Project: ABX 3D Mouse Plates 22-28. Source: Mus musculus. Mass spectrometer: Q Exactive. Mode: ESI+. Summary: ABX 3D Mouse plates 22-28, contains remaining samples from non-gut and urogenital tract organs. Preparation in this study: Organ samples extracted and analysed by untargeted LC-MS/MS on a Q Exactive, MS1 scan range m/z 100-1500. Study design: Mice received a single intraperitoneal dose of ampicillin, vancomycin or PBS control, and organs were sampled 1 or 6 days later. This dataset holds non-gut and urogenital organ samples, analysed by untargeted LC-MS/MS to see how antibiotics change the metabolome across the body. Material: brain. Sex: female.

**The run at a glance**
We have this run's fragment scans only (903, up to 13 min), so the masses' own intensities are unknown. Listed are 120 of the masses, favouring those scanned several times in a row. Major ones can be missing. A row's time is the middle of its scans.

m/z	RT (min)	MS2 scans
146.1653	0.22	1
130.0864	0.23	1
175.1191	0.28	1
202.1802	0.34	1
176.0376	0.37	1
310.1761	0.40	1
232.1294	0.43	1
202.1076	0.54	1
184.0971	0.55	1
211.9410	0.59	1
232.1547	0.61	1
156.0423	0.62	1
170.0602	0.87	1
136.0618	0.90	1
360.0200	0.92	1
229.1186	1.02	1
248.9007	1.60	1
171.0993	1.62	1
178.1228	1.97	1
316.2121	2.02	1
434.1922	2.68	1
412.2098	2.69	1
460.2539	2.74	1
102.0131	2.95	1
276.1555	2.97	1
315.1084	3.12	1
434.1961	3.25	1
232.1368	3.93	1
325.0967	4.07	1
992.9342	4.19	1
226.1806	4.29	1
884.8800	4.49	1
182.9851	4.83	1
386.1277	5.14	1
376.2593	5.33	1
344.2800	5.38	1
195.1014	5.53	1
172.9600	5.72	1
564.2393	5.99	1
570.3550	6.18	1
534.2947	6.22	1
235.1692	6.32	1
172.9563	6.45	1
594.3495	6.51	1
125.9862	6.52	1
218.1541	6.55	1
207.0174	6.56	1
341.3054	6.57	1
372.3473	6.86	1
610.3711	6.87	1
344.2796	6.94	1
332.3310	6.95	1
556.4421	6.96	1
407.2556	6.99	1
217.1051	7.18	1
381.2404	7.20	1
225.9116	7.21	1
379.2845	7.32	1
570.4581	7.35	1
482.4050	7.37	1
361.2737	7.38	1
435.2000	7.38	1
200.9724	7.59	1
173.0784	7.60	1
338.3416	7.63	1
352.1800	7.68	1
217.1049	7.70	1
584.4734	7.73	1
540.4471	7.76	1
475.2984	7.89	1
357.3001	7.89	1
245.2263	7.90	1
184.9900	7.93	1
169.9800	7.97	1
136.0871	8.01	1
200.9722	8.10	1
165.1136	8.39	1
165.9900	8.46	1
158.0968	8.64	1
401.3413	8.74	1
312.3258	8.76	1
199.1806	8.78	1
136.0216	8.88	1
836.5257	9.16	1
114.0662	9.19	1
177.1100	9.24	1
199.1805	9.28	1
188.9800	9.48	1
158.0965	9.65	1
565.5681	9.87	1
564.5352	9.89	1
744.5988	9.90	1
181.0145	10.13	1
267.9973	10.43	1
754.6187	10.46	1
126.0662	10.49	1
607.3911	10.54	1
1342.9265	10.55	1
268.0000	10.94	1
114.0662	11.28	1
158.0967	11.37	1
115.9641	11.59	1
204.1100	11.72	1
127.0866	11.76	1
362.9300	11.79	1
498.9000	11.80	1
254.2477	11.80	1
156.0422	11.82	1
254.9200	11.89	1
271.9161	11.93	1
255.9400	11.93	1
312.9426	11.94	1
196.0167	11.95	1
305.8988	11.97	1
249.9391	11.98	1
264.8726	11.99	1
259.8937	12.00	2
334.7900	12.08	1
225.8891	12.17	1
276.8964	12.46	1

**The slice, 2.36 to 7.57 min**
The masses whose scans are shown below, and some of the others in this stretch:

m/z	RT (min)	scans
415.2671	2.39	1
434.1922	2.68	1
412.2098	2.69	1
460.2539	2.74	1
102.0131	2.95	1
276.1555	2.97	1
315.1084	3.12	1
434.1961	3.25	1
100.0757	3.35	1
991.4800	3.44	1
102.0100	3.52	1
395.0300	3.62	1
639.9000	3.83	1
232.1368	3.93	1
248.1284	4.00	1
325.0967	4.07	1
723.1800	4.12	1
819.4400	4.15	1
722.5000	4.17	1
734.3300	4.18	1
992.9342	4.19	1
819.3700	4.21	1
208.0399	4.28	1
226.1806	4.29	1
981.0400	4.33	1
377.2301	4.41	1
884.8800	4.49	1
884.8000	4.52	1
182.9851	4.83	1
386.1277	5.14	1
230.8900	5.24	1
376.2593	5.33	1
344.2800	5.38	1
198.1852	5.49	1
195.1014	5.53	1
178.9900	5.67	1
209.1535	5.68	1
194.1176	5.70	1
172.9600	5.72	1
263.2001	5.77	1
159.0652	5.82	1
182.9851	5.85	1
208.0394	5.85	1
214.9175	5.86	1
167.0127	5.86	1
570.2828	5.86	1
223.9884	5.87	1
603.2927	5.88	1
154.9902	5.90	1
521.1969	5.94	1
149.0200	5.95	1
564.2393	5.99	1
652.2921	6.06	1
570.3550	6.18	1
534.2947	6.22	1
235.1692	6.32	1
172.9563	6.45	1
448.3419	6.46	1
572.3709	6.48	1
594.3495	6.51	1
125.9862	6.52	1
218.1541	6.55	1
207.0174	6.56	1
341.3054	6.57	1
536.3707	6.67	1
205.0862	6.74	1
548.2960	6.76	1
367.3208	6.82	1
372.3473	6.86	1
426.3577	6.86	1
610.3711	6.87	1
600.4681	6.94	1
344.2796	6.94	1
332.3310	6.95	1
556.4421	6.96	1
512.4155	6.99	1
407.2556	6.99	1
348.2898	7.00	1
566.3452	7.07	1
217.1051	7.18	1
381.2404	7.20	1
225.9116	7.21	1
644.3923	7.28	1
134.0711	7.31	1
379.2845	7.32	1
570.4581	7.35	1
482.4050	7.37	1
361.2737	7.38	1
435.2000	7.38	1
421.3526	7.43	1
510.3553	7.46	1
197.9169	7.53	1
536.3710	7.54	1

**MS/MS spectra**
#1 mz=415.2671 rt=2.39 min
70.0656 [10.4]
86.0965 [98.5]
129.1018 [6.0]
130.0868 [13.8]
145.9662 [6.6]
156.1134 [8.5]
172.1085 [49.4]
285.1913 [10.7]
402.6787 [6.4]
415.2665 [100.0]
C18H35N6O5+; most likely C18H34N6O5 as [M+H]+. No structure assigned. (p = 0.94). Likely class: Polypeptides.
Fragment ions:
  m/z 415.2665 C18H35N6O5+ (precursor)
  m/z 285.1913 C13H25N4O3+
  m/z 172.1085 C7H14N3O2+
  m/z 156.1134 C7H14N3O+
  m/z 130.0868 C6H12NO2+
  m/z 129.1018 C6H13N2O+
  m/z 86.0965 C5H12N+
  m/z 70.0656 C4H8N+

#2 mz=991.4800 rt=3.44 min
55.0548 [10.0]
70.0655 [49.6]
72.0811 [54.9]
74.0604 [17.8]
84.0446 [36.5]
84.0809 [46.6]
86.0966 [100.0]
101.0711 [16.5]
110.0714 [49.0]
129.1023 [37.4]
Small ions: 129.1023 C6H13N2O+, 110.0714 C5H8N3+, 101.0711 C4H9N2O+, 86.0966 C5H12N+, 84.0809 C5H10N+, 84.0446 C4H6NO+, 74.0604 C3H8NO+, 72.0811 C4H10N+, 70.0655 C4H8N+, 55.0548 C4H7+. Possible markers: 110.0714 (histidine immonium), 86.0966 (leucine or isoleucine immonium), 84.0809 (lysine or pipecolate immonium).

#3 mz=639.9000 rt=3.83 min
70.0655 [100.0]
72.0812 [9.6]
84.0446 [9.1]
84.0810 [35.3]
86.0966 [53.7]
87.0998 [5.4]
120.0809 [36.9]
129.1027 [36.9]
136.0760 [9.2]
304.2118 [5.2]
Small ions: 136.0760 C8H10NO+, 129.1027 C6H13N2O+, 120.0809 C8H10N+, 86.0966 C5H12N+, 84.0810 C5H10N+, 84.0446 C4H6NO+, 72.0812 C4H10N+, 70.0655 C4H8N+. Possible markers: 120.0809 (phenylalanine immonium), 86.0966 (leucine or isoleucine immonium), 84.0810 (lysine or pipecolate immonium).

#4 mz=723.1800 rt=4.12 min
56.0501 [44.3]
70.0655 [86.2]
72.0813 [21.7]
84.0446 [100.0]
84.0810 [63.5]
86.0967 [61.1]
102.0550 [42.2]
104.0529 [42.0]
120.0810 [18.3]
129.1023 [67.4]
Small ions: 129.1023 C6H13N2O+, 120.0810 C8H10N+, 102.0550 C4H8NO2+, 86.0967 C5H12N+, 84.0810 C5H10N+, 84.0446 C4H6NO+, 72.0813 C4H10N+, 70.0655 C4H8N+, 56.0501 C3H6N+. Possible markers: 120.0810 (phenylalanine immonium), 86.0967 (leucine or isoleucine immonium), 84.0810 (lysine or pipecolate immonium).

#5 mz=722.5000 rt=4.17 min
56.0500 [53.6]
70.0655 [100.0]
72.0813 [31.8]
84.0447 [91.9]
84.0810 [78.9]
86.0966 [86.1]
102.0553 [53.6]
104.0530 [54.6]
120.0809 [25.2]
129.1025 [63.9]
Small ions: 129.1025 C6H13N2O+, 120.0809 C8H10N+, 102.0553 C4H8NO2+, 86.0966 C5H12N+, 84.0810 C5H10N+, 84.0447 C4H6NO+, 72.0813 C4H10N+, 70.0655 C4H8N+, 56.0500 C3H6N+. Possible markers: 120.0809 (phenylalanine immonium), 86.0966 (leucine or isoleucine immonium), 84.0810 (lysine or pipecolate immonium).

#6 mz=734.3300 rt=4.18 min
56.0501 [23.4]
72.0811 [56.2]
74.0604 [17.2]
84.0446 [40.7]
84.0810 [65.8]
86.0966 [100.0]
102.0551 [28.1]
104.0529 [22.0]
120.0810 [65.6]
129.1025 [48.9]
Formula candidates: C27H52N5O18+ 0.15. Small ions: 129.1025 C6H13N2O+, 120.0810 C8H10N+, 102.0551 C4H8NO2+, 86.0966 C5H12N+, 84.0810 C5H10N+, 84.0446 C4H6NO+, 74.0604 C3H8NO+, 72.0811 C4H10N+, 56.0501 C3H6N+. Possible markers: 120.0810 (phenylalanine immonium), 86.0966 (leucine or isoleucine immonium), 84.0810 (lysine or pipecolate immonium).

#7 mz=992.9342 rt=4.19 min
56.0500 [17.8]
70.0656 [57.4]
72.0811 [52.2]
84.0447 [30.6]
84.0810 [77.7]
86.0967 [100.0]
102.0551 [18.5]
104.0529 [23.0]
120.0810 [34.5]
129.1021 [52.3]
Small ions: 129.1021 C6H13N2O+, 120.0810 C8H10N+, 102.0551 C4H8NO2+, 86.0967 C5H12N+, 84.0810 C5H10N+, 84.0447 C4H6NO+, 72.0811 C4H10N+, 70.0656 C4H8N+, 56.0500 C3H6N+. Possible markers: 120.0810 (phenylalanine immonium), 86.0967 (leucine or isoleucine immonium), 84.0810 (lysine or pipecolate immonium).

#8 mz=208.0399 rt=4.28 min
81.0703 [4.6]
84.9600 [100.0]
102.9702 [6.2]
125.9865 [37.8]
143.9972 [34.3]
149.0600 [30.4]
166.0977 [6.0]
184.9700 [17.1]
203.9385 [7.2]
Reads as inorganic or metal-containing ion. (p = 0.80)

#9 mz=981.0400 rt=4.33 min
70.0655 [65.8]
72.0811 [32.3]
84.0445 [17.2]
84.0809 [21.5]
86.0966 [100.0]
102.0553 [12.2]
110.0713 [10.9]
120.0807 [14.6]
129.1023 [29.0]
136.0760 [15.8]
Small ions: 136.0760 C8H10NO+, 129.1023 C6H13N2O+, 120.0807 C8H10N+, 110.0713 C5H8N3+, 102.0553 C4H8NO2+, 86.0966 C5H12N+, 84.0809 C5H10N+, 84.0445 C4H6NO+, 72.0811 C4H10N+, 70.0655 C4H8N+. Possible markers: 136.0760 (tyrosine immonium), 86.0966 (leucine or isoleucine immonium), 84.0809 (lysine or pipecolate immonium).

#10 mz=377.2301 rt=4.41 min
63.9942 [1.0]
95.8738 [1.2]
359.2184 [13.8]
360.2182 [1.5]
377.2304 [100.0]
The ion is C20H34NaO5+. (p = 0.94).
Fragment ions:
  m/z 377.2304 C20H34NaO5+ (precursor)
  m/z 359.2184 C20H32NaO4+

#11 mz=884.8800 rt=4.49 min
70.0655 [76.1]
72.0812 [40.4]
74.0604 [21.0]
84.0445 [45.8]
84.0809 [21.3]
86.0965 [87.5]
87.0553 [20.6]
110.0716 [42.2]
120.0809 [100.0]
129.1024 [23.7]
Small ions: 129.1024 C6H13N2O+, 120.0809 C8H10N+, 110.0716 C5H8N3+, 87.0553 C3H7N2O+, 86.0965 C5H12N+, 84.0809 C5H10N+, 84.0445 C4H6NO+, 74.0604 C3H8NO+, 72.0812 C4H10N+, 70.0655 C4H8N+. Possible markers: 120.0809 (phenylalanine immonium), 110.0716 (histidine immonium), 86.0965 (leucine or isoleucine immonium).

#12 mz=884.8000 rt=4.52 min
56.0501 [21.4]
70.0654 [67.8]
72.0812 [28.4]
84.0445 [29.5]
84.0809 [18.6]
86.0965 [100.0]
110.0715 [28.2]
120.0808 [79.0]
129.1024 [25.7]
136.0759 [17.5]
Small ions: 136.0759 C8H10NO+, 129.1024 C6H13N2O+, 120.0808 C8H10N+, 110.0715 C5H8N3+, 86.0965 C5H12N+, 84.0809 C5H10N+, 84.0445 C4H6NO+, 72.0812 C4H10N+, 70.0654 C4H8N+, 56.0501 C3H6N+. Possible markers: 136.0759 (tyrosine immonium), 120.0808 (phenylalanine immonium), 110.0715 (histidine immonium).

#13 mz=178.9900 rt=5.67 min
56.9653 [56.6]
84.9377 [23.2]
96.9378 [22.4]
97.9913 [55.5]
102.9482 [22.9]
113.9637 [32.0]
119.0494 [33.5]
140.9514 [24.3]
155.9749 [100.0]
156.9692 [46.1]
Reads as inorganic or metal-containing ion. (p = 0.80)

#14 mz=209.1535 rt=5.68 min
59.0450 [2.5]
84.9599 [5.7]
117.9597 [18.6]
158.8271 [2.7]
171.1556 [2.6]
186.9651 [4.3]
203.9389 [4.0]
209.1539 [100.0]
Best ion formula, uncertain: C13H21O2+. This scan alone may not settle the call.

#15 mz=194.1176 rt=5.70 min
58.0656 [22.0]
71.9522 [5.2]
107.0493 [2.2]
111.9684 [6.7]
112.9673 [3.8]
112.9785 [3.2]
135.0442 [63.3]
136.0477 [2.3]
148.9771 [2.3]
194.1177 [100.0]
C11H16NO2+; most likely C11H16NO2 as [M]+. No structure assigned. (p = 0.80).
Fragment ions:
  m/z 194.1177 C11H16NO2+ (precursor)
  m/z 135.0442 C8H7O2+
  m/z 58.0656 C3H8N+
Structure candidates for C11H16NO2 [M]+, most likely first:
  48% (4-carboxyphenyl)methyl-trimethylazanium, C[N+](C)(C)Cc1ccc(C(=O)O)cc1
  3% (3-carboxyphenyl)methyl-trimethylazanium, C[N+](C)(C)Cc1cccc(C(=O)O)c1
  49% other

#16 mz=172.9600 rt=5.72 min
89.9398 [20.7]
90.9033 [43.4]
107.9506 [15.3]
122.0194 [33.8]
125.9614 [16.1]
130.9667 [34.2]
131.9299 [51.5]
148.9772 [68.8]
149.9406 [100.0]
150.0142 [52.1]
Reads as inorganic or metal-containing ion. (p = 0.80)

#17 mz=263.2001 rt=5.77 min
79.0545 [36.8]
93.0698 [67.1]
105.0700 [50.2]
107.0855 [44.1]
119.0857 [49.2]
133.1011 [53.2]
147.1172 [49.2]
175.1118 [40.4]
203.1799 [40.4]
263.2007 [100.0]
Tentatively the lipid FA 17:3;O (C17H28O3, [M+H-H2O]+). (p = 0.67).
Fragment ions:
  m/z 263.2007 C17H27O2+ (precursor)
  m/z 203.1799 C15H23+
  m/z 175.1118 C12H15O+
  m/z 147.1172 C11H15+
  m/z 133.1011 C10H13+
  m/z 119.0857 C9H11+
  m/z 107.0855 C8H11+
  m/z 105.0700 C8H9+
  m/z 93.0698 C7H9+
  m/z 79.0545 C6H7+

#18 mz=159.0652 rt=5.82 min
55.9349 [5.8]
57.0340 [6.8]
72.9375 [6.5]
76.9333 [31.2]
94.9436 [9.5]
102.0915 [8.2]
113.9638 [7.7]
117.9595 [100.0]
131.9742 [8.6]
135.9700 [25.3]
Best ion formula, uncertain: C7H11O4+. This scan alone may not settle the call. Some main peaks are unassigned, so the spectrum may be mixed.

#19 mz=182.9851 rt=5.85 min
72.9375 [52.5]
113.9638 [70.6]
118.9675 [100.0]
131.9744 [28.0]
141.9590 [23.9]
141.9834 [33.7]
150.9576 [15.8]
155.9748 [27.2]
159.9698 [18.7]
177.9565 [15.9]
Reads as inorganic or metal-containing ion. (p = 0.80)

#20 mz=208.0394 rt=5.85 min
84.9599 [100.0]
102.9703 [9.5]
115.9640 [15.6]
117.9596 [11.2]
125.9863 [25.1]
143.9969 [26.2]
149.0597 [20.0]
Reads as calcium adduct ion (CaC7H10N3O2+). (p = 0.80)

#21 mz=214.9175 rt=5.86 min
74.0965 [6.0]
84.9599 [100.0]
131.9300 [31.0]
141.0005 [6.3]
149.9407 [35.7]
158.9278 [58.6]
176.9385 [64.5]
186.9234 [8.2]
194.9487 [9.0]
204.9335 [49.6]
Reads as inorganic or metal-containing ion. (p = 0.80)

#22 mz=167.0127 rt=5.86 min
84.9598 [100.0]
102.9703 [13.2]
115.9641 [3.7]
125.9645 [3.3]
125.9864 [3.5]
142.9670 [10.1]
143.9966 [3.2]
Reads as inorganic or metal-containing ion. (p = 0.80)

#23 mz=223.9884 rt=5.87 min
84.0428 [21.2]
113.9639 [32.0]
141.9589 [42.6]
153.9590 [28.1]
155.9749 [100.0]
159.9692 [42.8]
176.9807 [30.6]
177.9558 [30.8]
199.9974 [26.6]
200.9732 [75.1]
Reads as inorganic or metal-containing ion. (p = 0.80)

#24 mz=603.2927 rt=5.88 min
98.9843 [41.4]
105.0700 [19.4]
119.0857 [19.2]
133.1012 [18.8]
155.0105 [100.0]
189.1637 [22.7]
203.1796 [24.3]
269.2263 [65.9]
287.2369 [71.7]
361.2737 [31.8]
Best ion formula, uncertain: C29H48O11P+. (p = 0.69).
Fragment ions:
  m/z 361.2737 C23H37O3+
  m/z 287.2369 C20H31O+
  m/z 269.2263 C20H29+
  m/z 203.1796 C15H23+
  m/z 189.1637 C14H21+
  m/z 155.0105 C3H8O5P+
  m/z 133.1012 C10H13+
  m/z 119.0857 C9H11+
  m/z 105.0700 C8H9+
  m/z 98.9843 H4O4P+

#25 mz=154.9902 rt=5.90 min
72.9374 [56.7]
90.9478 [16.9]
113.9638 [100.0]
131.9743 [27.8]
Reads as inorganic or metal-containing ion. (p = 0.80)

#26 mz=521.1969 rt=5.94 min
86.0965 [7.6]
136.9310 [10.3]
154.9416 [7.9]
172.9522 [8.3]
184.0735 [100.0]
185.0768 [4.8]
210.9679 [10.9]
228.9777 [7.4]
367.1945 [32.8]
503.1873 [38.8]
Losses from the precursor: H2O to 503.1873. Small ions: 86.0965 C5H12N+.

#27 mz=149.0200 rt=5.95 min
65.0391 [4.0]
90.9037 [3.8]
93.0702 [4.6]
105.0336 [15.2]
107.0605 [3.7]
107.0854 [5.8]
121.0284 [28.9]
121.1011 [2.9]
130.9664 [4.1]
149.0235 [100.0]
Small ions: 65.0391 C5H5+.

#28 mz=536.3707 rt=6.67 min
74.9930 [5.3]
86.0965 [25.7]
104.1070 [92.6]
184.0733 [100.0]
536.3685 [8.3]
C27H55NO7P+; most likely C27H54NO7P as [M+H]+. No structure assigned. (p = 0.96). Likely class: Glycerophospholipids.
Fragment ions:
  m/z 536.3685 C27H55NO7P+ (precursor)
  m/z 184.0733 C5H15NO4P+
  m/z 104.1070 C5H14NO+
  m/z 86.0965 C5H12N+
Structure candidates for C27H54NO7P [M+H]+, most likely first:
  13% CCCCCCC1CC1CCCCCCCCCC(=O)OCC(O)COP(=O)([O-])OCC[N+](C)(C)C
  87% other

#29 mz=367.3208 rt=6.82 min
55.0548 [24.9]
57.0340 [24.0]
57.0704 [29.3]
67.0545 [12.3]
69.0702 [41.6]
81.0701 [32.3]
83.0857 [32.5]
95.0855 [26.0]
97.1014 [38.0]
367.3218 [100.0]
The ion is C23H43O3+. (p = 1.00). Likely class: Glycerolipids.
Fragment ions:
  m/z 367.3218 C23H43O3+ (precursor)
  m/z 97.1014 C7H13+
  m/z 95.0855 C7H11+
  m/z 83.0857 C6H11+
  m/z 81.0701 C6H9+
  m/z 69.0702 C5H9+
  m/z 67.0545 C5H7+
  m/z 57.0704 C4H9+
  m/z 57.0340 C3H5O+
  m/z 55.0548 C4H7+

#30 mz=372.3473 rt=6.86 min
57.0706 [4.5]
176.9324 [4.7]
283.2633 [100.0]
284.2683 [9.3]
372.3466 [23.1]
[M]+ of C22H46NO3; probably 2-hexadecanoyloxyethyl-(2-hydroxyethyl)-dimethylazanium, CCCCCCCCCCCCCCCC(=O)OCC[N+](C)(C)CCO or a near isomer. (p = 0.79).
Fragment ions:
  m/z 372.3466 C22H46NO3+ (precursor)
  m/z 283.2633 C18H35O2+
  m/z 57.0706 C4H9+

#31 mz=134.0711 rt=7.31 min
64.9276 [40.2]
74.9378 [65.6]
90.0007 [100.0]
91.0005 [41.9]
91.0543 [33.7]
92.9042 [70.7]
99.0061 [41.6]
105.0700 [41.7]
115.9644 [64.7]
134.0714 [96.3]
Best ion formula, uncertain: C7H8N3+. The call may need more than this one scan. Some main peaks are unassigned, so the spectrum may be mixed.

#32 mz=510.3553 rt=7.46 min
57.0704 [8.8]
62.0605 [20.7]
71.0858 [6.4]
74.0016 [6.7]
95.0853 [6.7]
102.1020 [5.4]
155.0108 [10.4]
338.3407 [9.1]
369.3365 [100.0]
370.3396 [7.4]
Lipid: LPE 20:0 (C25H52NO7P, [M+H]+). Branching and the place of the chain on the backbone are not determined.
Fragment ions:
  m/z 369.3365 C23H45O3+
  m/z 338.3407 C22H44NO+
  m/z 155.0108 C3H8O5P+
  m/z 95.0853 C7H11+
  m/z 71.0858 C5H11+
  m/z 62.0605 C2H8NO+
  m/z 57.0704 C4H9+

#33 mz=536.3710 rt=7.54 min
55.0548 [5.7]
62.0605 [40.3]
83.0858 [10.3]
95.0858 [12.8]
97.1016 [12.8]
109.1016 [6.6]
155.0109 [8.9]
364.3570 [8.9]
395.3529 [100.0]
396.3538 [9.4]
Fragments are those of a lysophosphatidylethanolamine. Mass fits LPE 22:1, C27H54NO7P, as [M+H]+.
Fragment ions:
  m/z 395.3529 C25H47O3+
  m/z 364.3570 C24H46NO+
  m/z 155.0109 C3H8O5P+
  m/z 109.1016 C8H13+
  m/z 97.1016 C7H13+
  m/z 95.0858 C7H11+
  m/z 83.0858 C6H11+
  m/z 62.0605 C2H8NO+
  m/z 55.0548 C4H7+

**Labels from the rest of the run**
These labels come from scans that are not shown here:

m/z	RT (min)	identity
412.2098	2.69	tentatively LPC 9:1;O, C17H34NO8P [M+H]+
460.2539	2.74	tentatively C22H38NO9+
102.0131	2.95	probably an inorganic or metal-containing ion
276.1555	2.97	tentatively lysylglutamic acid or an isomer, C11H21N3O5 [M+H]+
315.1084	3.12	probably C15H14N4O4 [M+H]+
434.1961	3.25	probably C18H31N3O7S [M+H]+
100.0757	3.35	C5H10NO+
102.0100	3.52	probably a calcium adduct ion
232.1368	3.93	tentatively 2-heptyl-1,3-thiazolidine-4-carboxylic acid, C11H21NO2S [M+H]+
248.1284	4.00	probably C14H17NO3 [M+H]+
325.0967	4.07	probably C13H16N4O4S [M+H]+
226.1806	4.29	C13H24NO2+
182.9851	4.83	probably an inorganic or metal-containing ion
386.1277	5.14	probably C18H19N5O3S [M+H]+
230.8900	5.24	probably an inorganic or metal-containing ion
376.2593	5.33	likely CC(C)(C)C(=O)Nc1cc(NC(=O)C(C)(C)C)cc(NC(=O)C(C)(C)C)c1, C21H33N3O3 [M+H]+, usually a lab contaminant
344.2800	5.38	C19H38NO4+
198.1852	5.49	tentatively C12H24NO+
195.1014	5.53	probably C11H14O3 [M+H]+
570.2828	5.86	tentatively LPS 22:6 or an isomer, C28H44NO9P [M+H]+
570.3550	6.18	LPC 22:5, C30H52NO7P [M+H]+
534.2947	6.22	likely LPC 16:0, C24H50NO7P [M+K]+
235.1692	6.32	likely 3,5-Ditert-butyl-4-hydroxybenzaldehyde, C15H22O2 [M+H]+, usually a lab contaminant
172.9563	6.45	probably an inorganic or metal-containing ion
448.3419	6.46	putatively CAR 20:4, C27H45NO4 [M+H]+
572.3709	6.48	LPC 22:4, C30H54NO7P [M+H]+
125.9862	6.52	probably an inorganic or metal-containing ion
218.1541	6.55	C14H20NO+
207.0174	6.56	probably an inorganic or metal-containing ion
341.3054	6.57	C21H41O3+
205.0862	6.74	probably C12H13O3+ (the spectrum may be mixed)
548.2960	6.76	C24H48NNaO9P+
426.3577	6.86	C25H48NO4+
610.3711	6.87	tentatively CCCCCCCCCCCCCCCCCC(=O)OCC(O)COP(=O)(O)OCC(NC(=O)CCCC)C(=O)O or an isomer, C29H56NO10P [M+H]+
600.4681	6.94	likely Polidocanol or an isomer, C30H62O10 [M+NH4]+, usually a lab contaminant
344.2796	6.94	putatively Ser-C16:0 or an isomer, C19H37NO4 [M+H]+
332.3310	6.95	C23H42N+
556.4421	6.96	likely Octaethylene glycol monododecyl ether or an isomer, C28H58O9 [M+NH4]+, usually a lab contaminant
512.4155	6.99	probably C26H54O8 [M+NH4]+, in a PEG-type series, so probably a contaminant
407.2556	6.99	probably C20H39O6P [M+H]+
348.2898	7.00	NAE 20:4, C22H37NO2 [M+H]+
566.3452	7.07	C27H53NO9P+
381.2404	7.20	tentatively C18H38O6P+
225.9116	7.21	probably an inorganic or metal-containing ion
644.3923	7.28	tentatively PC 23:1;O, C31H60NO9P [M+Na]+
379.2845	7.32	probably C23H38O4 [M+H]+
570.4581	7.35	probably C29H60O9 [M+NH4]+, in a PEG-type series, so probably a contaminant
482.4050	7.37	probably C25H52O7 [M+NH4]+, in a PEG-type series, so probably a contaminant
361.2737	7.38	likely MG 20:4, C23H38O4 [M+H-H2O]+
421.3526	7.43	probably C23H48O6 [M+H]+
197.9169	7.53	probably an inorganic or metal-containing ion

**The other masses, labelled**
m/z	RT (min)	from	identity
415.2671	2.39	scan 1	probably C18H34N6O5 [M+H]+
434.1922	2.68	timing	probably [M+Na]+ of the molecule that gives 412.2098 (tentatively LPC 9:1;O)
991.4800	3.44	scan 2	unknown
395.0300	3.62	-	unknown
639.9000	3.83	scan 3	unknown
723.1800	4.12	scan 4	unknown
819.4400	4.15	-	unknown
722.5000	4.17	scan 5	unknown
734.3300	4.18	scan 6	unknown
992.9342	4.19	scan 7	unknown
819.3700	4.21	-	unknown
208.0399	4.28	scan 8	probably an inorganic or metal-containing ion
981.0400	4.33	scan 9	unknown
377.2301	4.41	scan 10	C20H34NaO5+
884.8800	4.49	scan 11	unknown
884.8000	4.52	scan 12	unknown
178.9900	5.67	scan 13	probably an inorganic or metal-containing ion
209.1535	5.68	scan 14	tentatively C13H21O2+
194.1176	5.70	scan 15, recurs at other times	probably C11H16NO2 [M]+ (perhaps background, or a peak's tail)
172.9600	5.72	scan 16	probably an inorganic or metal-containing ion
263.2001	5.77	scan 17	tentatively FA 17:3;O, C17H28O3 [M+H-H2O]+
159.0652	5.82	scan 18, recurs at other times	tentatively C7H11O4+ (the spectrum may be mixed) (perhaps background, or a peak's tail)
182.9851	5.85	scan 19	probably an inorganic or metal-containing ion
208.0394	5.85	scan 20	probably a calcium adduct ion
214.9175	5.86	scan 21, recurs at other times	probably an inorganic or metal-containing ion (perhaps background, or a peak's tail)
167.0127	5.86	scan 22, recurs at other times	probably an inorganic or metal-containing ion (perhaps background, or a peak's tail)
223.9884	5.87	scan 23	probably an inorganic or metal-containing ion
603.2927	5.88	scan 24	tentatively C29H48O11P+
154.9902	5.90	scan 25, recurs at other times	probably an inorganic or metal-containing ion (perhaps background, or a peak's tail)
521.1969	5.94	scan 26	unknown
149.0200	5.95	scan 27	unknown
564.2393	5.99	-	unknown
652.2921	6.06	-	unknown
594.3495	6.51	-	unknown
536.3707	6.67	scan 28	probably C27H54NO7P [M+H]+
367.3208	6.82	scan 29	C23H43O3+
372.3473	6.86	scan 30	likely 2-hexadecanoyloxyethyl-(2-hydroxyethyl)-dimethylazanium or an isomer, C22H46NO3 [M]+
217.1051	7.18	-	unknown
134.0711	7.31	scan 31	tentatively C7H8N3+ (the spectrum may be mixed)
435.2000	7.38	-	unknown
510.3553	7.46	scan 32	LPE 20:0, C25H52NO7P [M+H]+
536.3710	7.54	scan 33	LPE 22:1, C27H54NO7P [M+H]+

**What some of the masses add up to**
- At 2.69 min, 2 masses probably come from one molecule, tentatively LPC 9:1;O (C17H34NO8P): 412.2098 [M+H]+ and 434.1922 [M+Na]+.